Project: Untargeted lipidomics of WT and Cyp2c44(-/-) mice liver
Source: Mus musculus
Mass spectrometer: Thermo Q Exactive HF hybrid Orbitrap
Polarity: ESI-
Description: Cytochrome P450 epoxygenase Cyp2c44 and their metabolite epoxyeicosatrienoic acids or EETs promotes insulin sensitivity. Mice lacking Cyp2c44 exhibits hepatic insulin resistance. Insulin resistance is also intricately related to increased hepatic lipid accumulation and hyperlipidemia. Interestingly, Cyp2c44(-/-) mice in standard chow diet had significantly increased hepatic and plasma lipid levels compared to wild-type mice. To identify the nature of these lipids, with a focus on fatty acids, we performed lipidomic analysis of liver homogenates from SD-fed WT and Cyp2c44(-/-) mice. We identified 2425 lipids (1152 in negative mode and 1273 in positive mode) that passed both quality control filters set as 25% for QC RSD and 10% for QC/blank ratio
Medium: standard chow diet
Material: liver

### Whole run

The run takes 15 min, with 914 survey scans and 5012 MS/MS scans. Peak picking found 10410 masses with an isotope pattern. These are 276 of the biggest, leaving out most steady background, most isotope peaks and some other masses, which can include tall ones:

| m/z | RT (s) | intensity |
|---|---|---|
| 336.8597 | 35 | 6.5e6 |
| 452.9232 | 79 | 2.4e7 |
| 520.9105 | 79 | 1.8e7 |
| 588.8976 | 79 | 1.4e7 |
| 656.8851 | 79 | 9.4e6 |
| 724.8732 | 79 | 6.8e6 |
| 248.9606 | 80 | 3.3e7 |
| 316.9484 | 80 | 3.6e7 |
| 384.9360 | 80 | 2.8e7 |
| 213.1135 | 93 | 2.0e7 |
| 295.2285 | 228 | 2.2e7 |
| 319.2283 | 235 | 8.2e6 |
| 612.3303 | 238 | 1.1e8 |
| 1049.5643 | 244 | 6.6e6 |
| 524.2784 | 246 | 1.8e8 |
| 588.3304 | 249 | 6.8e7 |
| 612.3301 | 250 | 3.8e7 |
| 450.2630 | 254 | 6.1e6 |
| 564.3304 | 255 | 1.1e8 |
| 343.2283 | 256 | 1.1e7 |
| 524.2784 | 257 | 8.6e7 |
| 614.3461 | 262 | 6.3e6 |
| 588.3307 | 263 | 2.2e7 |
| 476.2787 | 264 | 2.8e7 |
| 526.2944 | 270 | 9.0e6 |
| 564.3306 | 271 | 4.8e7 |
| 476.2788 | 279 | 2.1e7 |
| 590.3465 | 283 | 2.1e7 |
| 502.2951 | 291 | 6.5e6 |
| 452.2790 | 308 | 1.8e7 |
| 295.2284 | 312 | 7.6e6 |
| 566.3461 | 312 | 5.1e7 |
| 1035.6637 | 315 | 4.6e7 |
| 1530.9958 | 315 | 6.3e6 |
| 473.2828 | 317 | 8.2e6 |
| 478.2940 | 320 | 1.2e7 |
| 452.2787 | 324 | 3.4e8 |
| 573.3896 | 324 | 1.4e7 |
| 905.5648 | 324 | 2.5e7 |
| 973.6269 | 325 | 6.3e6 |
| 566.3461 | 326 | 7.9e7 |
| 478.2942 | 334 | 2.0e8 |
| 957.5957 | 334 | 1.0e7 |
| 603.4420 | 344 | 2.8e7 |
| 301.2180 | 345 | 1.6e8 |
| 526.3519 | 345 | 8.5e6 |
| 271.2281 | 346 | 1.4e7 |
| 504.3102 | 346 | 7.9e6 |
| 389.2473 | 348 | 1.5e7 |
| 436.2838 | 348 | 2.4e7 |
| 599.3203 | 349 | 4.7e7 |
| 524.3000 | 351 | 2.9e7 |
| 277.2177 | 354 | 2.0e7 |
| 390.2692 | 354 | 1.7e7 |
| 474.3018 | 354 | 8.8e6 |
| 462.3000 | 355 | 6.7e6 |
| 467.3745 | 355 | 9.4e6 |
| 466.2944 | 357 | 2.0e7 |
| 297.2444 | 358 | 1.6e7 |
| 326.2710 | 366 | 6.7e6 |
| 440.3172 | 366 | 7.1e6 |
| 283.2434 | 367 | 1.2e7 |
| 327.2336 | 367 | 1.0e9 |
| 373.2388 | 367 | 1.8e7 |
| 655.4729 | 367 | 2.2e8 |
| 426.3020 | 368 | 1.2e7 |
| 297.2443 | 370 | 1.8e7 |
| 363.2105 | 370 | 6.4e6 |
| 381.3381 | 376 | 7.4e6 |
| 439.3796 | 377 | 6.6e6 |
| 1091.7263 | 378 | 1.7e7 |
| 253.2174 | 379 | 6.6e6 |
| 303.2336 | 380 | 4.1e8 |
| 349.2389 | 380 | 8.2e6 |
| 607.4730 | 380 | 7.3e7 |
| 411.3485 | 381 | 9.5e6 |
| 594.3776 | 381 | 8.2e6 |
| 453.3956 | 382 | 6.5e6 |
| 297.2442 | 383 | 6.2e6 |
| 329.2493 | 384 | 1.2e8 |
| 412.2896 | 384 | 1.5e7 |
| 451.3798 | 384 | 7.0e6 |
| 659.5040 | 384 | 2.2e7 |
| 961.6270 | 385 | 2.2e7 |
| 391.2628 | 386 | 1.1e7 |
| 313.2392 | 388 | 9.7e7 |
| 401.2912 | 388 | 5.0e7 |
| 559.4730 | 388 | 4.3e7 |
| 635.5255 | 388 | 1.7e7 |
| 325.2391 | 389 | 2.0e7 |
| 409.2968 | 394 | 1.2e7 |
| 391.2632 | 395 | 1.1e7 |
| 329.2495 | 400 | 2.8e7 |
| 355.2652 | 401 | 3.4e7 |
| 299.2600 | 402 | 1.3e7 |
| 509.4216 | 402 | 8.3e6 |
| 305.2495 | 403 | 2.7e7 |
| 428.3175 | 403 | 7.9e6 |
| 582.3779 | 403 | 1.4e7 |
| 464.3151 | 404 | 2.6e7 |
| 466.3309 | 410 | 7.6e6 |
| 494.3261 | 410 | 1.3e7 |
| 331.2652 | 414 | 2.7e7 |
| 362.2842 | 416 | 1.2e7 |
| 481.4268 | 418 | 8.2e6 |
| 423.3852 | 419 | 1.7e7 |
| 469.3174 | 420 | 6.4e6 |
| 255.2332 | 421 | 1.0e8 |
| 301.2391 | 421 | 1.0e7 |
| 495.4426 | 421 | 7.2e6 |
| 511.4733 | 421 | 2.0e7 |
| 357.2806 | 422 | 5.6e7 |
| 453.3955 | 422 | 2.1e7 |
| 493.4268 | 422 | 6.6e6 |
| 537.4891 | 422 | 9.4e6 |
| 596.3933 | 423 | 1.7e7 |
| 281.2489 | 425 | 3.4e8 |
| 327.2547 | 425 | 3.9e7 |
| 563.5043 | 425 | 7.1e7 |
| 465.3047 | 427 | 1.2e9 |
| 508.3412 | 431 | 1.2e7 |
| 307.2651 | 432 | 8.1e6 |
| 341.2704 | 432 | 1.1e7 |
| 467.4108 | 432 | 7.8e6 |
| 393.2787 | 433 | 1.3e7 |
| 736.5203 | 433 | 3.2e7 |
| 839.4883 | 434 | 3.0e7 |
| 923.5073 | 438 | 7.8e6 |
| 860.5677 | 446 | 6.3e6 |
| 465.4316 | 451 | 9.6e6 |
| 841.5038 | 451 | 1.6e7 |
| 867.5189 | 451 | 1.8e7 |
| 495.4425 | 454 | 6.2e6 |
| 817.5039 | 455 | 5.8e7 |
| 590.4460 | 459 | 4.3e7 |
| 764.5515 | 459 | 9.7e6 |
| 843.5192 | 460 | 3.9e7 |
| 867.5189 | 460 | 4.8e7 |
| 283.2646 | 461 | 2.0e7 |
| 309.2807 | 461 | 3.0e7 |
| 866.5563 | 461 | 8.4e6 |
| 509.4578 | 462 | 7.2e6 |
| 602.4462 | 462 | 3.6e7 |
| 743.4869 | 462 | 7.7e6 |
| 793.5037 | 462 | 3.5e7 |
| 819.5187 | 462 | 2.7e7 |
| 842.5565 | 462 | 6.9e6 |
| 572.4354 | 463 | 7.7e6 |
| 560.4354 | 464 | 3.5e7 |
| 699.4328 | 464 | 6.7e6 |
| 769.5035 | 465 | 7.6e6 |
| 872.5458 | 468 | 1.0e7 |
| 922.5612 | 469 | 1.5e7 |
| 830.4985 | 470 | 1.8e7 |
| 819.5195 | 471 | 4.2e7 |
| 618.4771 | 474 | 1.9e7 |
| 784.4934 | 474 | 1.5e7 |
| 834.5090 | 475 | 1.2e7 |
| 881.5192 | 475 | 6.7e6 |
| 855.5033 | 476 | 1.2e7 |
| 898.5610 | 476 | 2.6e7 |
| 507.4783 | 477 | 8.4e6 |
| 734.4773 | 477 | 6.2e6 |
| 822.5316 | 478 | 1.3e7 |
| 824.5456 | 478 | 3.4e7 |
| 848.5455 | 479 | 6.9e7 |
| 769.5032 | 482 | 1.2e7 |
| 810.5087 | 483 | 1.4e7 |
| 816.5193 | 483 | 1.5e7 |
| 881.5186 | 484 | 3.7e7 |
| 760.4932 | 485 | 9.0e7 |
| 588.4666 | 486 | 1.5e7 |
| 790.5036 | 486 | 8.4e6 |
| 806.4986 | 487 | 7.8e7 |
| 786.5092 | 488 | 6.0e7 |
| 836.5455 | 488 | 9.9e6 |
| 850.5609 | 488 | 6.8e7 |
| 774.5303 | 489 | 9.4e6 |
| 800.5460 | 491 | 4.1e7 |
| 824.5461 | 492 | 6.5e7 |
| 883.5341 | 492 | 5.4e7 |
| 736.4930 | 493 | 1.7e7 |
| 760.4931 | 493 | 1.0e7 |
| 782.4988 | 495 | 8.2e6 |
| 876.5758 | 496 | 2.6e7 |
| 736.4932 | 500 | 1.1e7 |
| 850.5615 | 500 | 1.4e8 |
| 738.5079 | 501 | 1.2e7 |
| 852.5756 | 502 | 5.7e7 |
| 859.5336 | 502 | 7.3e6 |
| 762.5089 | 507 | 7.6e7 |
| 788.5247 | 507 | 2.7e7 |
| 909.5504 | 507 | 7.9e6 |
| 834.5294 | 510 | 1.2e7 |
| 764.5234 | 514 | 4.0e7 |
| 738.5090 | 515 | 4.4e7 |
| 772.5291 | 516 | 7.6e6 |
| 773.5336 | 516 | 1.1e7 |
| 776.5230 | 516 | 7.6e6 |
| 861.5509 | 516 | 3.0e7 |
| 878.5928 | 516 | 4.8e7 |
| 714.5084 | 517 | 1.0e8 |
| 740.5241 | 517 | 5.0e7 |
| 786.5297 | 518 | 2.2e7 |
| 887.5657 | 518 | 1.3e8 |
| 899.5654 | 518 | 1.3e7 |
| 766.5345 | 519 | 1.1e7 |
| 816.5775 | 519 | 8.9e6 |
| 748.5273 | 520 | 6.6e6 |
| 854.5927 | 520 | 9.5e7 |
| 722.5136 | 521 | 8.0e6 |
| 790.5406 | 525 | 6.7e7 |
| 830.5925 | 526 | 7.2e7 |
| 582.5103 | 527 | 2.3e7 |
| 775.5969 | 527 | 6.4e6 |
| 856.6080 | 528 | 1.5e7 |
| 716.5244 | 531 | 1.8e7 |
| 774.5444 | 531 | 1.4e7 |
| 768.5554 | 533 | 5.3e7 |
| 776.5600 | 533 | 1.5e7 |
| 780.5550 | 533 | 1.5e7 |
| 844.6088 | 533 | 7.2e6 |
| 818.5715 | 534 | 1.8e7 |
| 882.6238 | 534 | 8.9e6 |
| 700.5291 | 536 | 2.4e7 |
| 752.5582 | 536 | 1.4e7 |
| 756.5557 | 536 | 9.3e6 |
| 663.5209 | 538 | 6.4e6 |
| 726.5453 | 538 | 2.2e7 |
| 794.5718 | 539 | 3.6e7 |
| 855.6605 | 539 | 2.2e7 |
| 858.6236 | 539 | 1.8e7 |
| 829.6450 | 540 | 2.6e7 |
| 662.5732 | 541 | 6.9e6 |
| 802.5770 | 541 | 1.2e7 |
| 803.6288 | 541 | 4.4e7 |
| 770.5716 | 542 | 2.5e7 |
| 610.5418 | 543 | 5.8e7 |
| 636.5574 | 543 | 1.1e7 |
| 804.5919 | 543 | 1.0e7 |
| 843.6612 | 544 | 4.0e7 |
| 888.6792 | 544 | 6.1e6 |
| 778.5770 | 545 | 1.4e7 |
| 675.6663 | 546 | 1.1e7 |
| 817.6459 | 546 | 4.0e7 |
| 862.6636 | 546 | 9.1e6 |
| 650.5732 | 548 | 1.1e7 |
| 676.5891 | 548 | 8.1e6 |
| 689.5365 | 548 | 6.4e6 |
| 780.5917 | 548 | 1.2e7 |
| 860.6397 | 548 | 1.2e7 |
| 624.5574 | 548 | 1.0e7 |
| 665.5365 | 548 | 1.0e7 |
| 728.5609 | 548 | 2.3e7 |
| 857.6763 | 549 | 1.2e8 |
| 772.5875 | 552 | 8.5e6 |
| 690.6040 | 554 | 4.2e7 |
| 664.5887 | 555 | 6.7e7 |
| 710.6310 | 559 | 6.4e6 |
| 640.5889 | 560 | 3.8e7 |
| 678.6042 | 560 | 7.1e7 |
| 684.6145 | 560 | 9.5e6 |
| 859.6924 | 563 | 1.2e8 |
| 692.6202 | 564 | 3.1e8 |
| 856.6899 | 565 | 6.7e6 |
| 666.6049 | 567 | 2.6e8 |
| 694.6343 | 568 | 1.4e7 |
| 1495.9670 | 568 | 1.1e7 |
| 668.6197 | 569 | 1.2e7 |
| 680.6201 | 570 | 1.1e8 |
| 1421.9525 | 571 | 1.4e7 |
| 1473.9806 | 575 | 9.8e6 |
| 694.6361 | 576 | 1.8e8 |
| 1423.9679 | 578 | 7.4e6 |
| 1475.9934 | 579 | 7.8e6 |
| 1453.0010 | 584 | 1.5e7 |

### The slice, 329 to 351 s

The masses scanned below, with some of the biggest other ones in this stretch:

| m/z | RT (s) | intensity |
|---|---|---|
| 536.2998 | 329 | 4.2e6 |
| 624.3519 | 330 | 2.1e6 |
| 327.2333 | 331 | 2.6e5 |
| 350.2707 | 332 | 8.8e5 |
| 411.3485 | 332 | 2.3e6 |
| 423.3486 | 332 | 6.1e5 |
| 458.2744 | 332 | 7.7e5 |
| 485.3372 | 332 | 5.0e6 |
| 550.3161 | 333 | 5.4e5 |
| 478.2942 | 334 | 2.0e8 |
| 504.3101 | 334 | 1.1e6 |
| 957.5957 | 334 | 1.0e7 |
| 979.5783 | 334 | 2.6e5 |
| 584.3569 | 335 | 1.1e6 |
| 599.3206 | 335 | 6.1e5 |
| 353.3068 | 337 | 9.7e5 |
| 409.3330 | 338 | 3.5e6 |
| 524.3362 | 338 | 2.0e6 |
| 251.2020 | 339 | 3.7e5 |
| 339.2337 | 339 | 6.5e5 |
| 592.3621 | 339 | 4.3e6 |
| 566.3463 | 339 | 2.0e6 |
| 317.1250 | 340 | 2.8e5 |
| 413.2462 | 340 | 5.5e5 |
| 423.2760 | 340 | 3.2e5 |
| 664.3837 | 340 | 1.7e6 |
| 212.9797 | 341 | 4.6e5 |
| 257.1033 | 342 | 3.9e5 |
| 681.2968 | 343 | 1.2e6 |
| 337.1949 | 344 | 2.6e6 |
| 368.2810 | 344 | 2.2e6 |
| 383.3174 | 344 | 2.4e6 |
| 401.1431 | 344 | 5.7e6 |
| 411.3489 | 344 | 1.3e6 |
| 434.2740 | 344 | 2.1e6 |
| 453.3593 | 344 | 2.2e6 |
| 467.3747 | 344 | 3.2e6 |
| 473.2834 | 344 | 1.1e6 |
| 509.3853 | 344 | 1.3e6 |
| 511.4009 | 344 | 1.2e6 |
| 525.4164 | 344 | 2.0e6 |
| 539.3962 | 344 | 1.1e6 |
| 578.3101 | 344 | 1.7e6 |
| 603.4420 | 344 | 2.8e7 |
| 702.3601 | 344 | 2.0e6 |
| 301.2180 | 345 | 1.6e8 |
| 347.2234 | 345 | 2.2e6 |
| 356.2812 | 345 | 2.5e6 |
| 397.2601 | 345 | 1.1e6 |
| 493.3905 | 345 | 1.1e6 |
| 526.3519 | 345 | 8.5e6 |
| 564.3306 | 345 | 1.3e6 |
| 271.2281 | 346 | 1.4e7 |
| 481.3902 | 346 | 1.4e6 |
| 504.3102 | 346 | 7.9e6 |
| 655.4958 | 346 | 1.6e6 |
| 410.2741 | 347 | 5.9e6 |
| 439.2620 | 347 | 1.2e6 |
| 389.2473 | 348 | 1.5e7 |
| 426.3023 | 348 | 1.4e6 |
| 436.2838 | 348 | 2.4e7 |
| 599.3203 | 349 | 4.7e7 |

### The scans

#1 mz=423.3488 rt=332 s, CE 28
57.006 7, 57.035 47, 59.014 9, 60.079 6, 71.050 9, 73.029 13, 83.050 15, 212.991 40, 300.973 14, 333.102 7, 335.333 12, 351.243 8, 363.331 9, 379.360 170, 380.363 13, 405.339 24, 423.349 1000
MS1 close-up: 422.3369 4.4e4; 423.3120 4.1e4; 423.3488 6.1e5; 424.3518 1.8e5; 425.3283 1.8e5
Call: Ion C26H47O4-, likely [M-H]- of C26H48O4; structure open. Confidence 0.96. Class: Fatty Acyls.
Peak assignments:
- m/z 57.035 C3H5O-
- m/z 59.014 C2H3O2-
- m/z 71.050 C4H7O-
- m/z 73.029 C3H5O2-
- m/z 83.050 C5H7O-
- m/z 335.333 C23H43O-
- m/z 379.360 C25H47O2-
- m/z 405.339 C26H45O3-
- m/z 423.349 C26H47O4- (precursor)

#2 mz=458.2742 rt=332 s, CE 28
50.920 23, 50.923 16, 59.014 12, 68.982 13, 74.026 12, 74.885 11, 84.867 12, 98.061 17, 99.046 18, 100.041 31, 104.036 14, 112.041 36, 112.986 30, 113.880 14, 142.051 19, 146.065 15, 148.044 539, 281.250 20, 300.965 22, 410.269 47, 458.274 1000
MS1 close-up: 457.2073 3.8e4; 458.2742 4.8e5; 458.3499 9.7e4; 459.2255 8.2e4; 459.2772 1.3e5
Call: Ion C27H40NO3S-, likely [M-H]- of C27H41NO3S; structure open. Confidence 0.81. Class: Carboxylic acids and derivatives.
Peak assignments:
- m/z 100.041 C4H6NO2-
- m/z 112.041 C5H6NO2-
- m/z 148.044 C5H10NO2S-
- m/z 410.269 C26H36NO3-
- m/z 458.274 C27H40NO3S- (precursor)

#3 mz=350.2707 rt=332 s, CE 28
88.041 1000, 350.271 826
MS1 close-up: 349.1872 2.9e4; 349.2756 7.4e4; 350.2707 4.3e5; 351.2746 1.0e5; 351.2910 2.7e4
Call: Tentatively the lipid FA 18:2 amide of alanine (C21H37NO3, [M-H]-). Confidence 0.50.
Peak assignments:
- m/z 88.041 C3H6NO2-
- m/z 350.271 C21H36NO3- (precursor)

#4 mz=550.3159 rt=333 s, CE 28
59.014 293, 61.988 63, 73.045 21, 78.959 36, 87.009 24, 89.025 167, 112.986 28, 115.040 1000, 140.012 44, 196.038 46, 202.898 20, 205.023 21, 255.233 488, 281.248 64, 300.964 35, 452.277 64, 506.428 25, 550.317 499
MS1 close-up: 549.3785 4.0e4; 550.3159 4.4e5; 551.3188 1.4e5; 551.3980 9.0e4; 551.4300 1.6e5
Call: The ion is C26H49NO9P-. Confidence 1.00. Class: Glycerophospholipids.
Peak assignments:
- m/z 59.014 C2H3O2-
- m/z 89.025 C3H5O3-
- m/z 115.040 C5H7O3-
- m/z 140.012 C2H7NO4P-
- m/z 196.038 C5H11NO5P-
- m/z 255.233 C16H31O2-
- m/z 550.317 C26H49NO9P- (precursor)

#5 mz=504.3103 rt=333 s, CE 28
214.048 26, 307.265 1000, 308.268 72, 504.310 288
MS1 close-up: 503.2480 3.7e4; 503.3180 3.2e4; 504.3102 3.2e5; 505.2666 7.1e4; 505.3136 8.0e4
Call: Level 3: LPE 20:2 | C25H48NO7P | [M-H]-. Double-bond position and branching are not determined.
Peak assignments:
- m/z 307.265 C20H35O2-
- m/z 504.310 C25H47NO7P- (precursor)

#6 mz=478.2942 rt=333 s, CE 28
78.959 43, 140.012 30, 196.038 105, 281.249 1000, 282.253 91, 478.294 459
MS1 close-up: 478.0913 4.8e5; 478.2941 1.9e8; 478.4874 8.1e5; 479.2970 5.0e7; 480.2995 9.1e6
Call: lysophosphatidylethanolamine; LPE 18:1; C23H46NO7P; [M-H]-.
Peak assignments:
- m/z 78.959 O3P-
- m/z 196.038 C5H11NO5P-
- m/z 281.249 C18H33O2-
- m/z 478.294 C23H45NO7P- (precursor)

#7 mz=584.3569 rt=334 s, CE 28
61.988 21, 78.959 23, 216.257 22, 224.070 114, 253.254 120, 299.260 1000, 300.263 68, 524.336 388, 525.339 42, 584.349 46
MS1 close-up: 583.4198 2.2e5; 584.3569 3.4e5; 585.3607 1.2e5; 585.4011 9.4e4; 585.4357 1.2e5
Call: Tentatively the lipid LPC 18:0;O (C26H54NO8P, [M+HCOO]-). Confidence 0.83.
Peak assignments:
- m/z 224.070 C7H15NO5P-
- m/z 253.254 C17H33O-
- m/z 299.260 C18H35O3-
- m/z 524.336 C25H51NO8P-

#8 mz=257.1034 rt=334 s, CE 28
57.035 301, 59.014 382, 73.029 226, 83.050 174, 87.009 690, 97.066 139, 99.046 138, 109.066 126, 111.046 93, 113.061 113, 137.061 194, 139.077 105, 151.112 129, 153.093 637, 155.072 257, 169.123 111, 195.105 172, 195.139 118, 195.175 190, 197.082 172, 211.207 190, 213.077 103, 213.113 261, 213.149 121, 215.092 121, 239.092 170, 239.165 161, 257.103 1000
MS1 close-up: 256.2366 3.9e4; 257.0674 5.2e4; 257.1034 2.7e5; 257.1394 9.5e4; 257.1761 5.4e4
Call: The ion is C12H17O6-. Confidence 0.99.
Peak assignments:
- m/z 57.035 C3H5O-
- m/z 59.014 C2H3O2-
- m/z 73.029 C3H5O2-
- m/z 83.050 C5H7O-
- m/z 87.009 C3H3O3-
- m/z 97.066 C6H9O-
- m/z 99.046 C5H7O2-
- m/z 109.066 C7H9O-
- m/z 111.046 C6H7O2-
- m/z 113.061 C6H9O2-
- m/z 137.061 C8H9O2-
- m/z 139.077 C8H11O2-
- m/z 151.112 C10H15O-
- m/z 153.093 C9H13O2-
- m/z 155.072 C8H11O3-
- m/z 169.123 C10H17O2-
- m/z 197.082 C10H13O4-
- m/z 213.077 C10H13O5-
- m/z 213.113 C11H17O4-
- m/z 215.092 C10H15O5-
- m/z 239.092 C12H15O5-
- m/z 257.103 C12H17O6- (precursor)

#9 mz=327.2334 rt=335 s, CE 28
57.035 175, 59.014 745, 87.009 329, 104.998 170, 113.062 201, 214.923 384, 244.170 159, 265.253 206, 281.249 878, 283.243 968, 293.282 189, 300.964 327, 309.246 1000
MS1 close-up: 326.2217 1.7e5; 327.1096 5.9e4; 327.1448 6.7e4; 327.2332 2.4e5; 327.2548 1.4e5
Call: Best ion formula, uncertain: C22H31O2-. The spectrum may be mixed.

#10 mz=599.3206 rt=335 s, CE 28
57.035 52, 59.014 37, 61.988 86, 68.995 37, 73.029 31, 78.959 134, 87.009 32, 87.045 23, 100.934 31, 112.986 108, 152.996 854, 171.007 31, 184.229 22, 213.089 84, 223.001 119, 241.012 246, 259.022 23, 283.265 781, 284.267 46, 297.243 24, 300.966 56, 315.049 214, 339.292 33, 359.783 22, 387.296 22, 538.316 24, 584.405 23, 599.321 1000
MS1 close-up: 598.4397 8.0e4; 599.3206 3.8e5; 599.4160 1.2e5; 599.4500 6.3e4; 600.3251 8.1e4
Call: lysophosphatidylinositol; LPI 18:0; C27H53O12P; [M-H]-.
Peak assignments:
- m/z 57.035 C3H5O-
- m/z 59.014 C2H3O2-
- m/z 78.959 O3P-
- m/z 152.996 C3H6O5P-
- m/z 213.089 C7H18O5P-
- m/z 241.012 C6H10O8P-
- m/z 283.265 C18H35O2-
- m/z 315.049 C9H16O10P-
- m/z 599.321 C27H52O12P- (precursor)

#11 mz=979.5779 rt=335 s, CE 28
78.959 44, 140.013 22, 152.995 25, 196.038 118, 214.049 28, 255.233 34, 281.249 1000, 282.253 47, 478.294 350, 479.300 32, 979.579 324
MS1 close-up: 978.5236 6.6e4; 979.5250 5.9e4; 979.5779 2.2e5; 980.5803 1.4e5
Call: Comes out with scan 6, and together they fit one molecule, C23H46NO7P, as [M-H]- there and [2M+Na-2H]- here. That would make the ion C46H90N2NaO14P2-.
Peak assignments:
- m/z 78.959 O3P-
- m/z 281.249 C18H33O2-
- m/z 979.579 C46H90N2NaO14P2- (precursor)

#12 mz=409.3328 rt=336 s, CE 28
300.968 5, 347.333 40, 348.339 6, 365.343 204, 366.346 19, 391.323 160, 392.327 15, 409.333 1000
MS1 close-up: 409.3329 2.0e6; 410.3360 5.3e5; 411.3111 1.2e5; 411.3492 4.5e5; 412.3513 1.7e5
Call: The ion is C25H45O4-. Confidence 1.00.
Peak assignments:
- m/z 347.333 C24H43O-
- m/z 365.343 C24H45O2-
- m/z 391.323 C25H43O3-
- m/z 409.333 C25H45O4- (precursor)

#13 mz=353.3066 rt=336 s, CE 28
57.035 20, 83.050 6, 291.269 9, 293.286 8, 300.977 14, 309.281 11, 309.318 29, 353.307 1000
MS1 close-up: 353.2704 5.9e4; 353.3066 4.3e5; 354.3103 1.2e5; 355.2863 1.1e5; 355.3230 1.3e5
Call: The ion is C22H41O3-. Confidence 1.00.
Peak assignments:
- m/z 57.035 C3H5O-
- m/z 83.050 C5H7O-
- m/z 291.269 C20H35O-
- m/z 293.286 C20H37O-
- m/z 309.281 C20H37O2-
- m/z 309.318 C21H41O-
- m/z 353.307 C22H41O3- (precursor)

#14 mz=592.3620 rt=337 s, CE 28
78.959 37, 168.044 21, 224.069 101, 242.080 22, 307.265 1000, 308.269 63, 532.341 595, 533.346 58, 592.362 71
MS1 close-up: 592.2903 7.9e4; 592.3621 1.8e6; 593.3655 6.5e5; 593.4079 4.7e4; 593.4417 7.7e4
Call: Lipid: LPC 20:2 (C28H54NO7P, [M+HCOO]-).
Peak assignments:
- m/z 224.069 C7H15NO5P-
- m/z 307.265 C20H35O2-
- m/z 532.341 C27H51NO7P-
- m/z 592.362 C29H55NO9P- (precursor)

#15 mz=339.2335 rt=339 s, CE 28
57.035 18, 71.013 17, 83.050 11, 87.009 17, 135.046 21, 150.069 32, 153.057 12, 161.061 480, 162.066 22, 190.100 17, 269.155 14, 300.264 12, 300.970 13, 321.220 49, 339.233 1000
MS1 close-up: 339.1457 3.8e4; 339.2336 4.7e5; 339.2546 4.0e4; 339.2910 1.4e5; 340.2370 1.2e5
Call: Ion C23H31O2-, likely [M-H]- of C23H32O2; structure open. Confidence 0.97.
Peak assignments:
- m/z 135.046 C8H7O2-
- m/z 161.061 C10H9O2-
- m/z 339.233 C23H31O2- (precursor)

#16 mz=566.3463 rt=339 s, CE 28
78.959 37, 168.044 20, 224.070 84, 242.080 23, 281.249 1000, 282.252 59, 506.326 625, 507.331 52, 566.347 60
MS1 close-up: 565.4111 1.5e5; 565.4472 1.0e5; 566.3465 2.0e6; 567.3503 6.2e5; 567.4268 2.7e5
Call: [M+HCOO]- of LPC 18:1, C26H52NO7P (rule-based lipid annotation). The chain is known only by its carbons and double bonds.
Peak assignments:
- m/z 224.070 C7H15NO5P-
- m/z 281.249 C18H33O2-
- m/z 506.326 C25H49NO7P-
- m/z 566.347 C27H53NO9P- (precursor)

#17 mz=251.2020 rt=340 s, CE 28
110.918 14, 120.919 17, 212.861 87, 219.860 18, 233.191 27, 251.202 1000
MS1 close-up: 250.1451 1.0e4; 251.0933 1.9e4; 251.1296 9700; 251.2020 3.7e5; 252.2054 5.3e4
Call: Best ion formula, uncertain: C16H27O2-.

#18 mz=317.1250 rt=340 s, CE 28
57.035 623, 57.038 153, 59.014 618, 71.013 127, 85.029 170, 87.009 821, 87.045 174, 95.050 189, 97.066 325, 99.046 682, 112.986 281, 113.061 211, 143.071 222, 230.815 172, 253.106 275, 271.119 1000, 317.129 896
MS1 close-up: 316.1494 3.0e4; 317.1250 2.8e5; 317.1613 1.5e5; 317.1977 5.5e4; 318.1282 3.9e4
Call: Neutral losses: CH2O2 to 271.119. Ranked ion formulas (unconfirmed): C14H21O8- 0.87; C15H17N4O4- 0.10. If C14H21O8-: fragment formulas: 271.119 C13H19O6-, 143.071 C7H11O3-, 113.061 C6H9O2-, 99.046 C5H7O2-, 97.066 C6H9O-, 95.050 C6H7O-, 87.045 C4H7O2-, 87.009 C3H3O3-, 85.029 C4H5O2-, 71.013 C3H3O2-, 59.014 C2H3O2-, 57.035 C3H5O-. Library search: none.

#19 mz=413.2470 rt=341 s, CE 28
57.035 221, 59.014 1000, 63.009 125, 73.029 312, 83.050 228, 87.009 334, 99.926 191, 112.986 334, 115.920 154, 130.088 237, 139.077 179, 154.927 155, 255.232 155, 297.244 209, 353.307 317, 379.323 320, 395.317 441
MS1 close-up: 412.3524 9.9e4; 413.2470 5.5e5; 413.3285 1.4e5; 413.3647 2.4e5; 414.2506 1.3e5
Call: By mass alone: 130.088 C6H12NO2-, 87.009 C3H3O3-, 59.014 C2H3O2-, 57.035 C3H5O-. No confident formula. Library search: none.

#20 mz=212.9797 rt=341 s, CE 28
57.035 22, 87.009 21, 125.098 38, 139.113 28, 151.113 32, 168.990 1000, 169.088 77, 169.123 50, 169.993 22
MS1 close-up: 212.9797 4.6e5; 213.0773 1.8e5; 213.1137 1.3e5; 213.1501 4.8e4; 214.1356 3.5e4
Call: [M-H]- of C4HF7O2; probably PFBA, O=C(O)C(F)(F)C(F)(F)C(F)(F)F or a near isomer. Confidence 0.85. Class: Alkyl halides. The spectrum may be mixed.
Peak assignments:
- m/z 168.990 C3F7-
Candidates for C4HF7O2 [M-H]-, with the chance of each:
- PFBA, O=C(O)C(F)(F)C(F)(F)C(F)(F)F (0.49)
- other (0.51)

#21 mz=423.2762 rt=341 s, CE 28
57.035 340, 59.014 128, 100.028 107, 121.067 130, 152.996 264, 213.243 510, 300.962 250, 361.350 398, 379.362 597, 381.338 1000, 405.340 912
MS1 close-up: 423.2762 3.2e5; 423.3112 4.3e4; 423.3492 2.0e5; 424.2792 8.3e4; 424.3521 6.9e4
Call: By mass alone: 59.014 C2H3O2-, 57.035 C3H5O-. No confident formula. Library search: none.

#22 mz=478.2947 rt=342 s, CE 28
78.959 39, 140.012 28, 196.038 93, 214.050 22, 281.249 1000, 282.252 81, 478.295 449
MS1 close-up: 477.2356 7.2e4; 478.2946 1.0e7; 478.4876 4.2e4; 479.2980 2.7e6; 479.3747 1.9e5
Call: lysophosphatidylethanolamine; LPE 18:1; C23H46NO7P; [M-H]-.
Peak assignments:
- m/z 196.038 C5H11NO5P-
- m/z 281.249 C18H33O2-
- m/z 478.295 C23H45NO7P- (precursor)

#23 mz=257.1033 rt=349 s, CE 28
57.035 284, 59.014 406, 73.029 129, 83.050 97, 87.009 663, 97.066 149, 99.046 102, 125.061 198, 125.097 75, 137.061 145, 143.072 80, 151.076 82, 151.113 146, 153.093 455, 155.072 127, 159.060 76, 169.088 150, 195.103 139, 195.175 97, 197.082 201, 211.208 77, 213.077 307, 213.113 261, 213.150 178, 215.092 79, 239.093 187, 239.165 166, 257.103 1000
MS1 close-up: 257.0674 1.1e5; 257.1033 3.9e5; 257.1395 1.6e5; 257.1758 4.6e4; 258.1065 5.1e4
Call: The ion is C12H17O6-. Confidence 1.00.
Peak assignments:
- m/z 57.035 C3H5O-
- m/z 59.014 C2H3O2-
- m/z 73.029 C3H5O2-
- m/z 83.050 C5H7O-
- m/z 87.009 C3H3O3-
- m/z 97.066 C6H9O-
- m/z 99.046 C5H7O2-
- m/z 125.061 C7H9O2-
- m/z 125.097 C8H13O-
- m/z 137.061 C8H9O2-
- m/z 143.072 C7H11O3-
- m/z 151.076 C9H11O2-
- m/z 151.113 C10H15O-
- m/z 153.093 C9H13O2-
- m/z 155.072 C8H11O3-
- m/z 169.088 C9H13O3-
- m/z 195.103 C11H15O3-
- m/z 197.082 C10H13O4-
- m/z 213.077 C10H13O5-
- m/z 213.113 C11H17O4-
- m/z 215.092 C10H15O5-
- m/z 239.093 C12H15O5-
- m/z 257.103 C12H17O6- (precursor)

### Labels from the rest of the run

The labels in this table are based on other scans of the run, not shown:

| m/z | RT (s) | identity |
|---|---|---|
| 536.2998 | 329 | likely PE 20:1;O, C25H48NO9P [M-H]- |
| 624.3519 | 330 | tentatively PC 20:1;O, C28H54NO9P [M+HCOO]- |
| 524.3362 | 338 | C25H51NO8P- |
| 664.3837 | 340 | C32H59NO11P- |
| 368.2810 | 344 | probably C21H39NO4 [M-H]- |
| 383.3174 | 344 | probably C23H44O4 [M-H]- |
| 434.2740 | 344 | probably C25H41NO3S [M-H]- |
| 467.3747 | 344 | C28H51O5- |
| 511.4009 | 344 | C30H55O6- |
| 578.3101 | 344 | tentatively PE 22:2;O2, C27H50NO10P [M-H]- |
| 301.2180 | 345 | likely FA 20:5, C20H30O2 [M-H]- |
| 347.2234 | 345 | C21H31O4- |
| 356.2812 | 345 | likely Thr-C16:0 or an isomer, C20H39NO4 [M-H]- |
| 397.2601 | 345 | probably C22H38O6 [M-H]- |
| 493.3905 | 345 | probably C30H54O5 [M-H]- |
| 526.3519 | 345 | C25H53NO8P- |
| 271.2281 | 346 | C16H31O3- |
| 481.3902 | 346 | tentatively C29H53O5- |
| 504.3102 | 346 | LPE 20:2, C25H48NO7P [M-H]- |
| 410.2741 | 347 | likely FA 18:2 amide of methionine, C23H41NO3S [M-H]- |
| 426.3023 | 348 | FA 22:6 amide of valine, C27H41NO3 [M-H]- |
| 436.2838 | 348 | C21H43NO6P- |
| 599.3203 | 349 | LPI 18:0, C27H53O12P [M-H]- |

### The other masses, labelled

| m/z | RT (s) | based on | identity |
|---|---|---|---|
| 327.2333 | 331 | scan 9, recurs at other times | tentatively C22H31O2- (the spectrum may be mixed) (perhaps background, or a peak's tail) |
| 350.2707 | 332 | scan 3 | tentatively FA 18:2 amide of alanine, C21H37NO3 [M-H]- |
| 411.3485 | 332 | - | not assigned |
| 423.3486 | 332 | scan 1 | probably C26H48O4 [M-H]- |
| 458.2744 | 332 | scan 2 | probably C27H41NO3S [M-H]- |
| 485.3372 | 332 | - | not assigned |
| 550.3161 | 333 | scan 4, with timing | probably [M+HCOO]- of the molecule that gives 504.3101 (LPE 20:2) |
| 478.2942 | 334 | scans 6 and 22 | LPE 18:1, C23H46NO7P [M-H]- |
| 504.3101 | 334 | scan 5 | LPE 20:2, C25H48NO7P [M-H]- |
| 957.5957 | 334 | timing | probably [2M-H]- of the molecule that gives 478.2942 (LPE 18:1) |
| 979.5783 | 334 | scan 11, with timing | probably [2M+Na-2H]- of the molecule that gives 478.2942 (LPE 18:1) |
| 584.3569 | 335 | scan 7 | tentatively LPC 18:0;O, C26H54NO8P [M+HCOO]- |
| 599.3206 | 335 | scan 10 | LPI 18:0, C27H53O12P [M-H]- |
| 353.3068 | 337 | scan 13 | C22H41O3- |
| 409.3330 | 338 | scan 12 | C25H45O4- |
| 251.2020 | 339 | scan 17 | tentatively C16H27O2- |
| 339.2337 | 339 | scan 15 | probably C23H32O2 [M-H]- |
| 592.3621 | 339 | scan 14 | LPC 20:2, C28H54NO7P [M+HCOO]- |
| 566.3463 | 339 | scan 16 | LPC 18:1, C26H52NO7P [M+HCOO]- |
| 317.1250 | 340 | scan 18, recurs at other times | not assigned (perhaps background, or a peak's tail) |
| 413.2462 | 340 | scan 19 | not assigned |
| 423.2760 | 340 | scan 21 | not assigned |
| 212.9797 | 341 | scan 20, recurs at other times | likely PFBA or an isomer, C4HF7O2 [M-H]- (the spectrum may be mixed), usually a lab contaminant (perhaps background, or a peak's tail) |
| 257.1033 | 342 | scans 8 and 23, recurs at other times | C12H17O6- (perhaps background, or a peak's tail) |
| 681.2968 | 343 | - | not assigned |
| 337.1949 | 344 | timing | probably [M+Cl]- of the molecule that gives 301.2180 (likely FA 20:5) |
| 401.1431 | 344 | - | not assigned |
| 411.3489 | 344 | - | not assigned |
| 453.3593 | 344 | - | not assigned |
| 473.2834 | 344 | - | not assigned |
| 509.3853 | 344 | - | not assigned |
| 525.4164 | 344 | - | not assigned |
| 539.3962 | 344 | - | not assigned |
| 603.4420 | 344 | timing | probably [2M-H]- of the molecule that gives 301.2180 (likely FA 20:5) |
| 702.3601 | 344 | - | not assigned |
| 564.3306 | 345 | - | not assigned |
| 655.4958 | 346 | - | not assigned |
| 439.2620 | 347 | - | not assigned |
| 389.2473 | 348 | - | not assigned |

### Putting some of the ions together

- At 334 s, 3 masses probably come from one molecule, LPE 18:1 (C23H46NO7P): 478.2942 [M-H]-, 957.5957 [2M-H]- and 979.5783 [2M+Na-2H]-.
- At 334 s, 2 masses probably come from one molecule, LPE 20:2 (C25H48NO7P): 504.3101 [M-H]- and 550.3161 [M+HCOO]-.
- At 345 s, 3 masses probably come from one molecule, likely FA 20:5 (C20H30O2): 301.2180 [M-H]-, 337.1949 [M+Cl]- and 603.4420 [2M-H]-.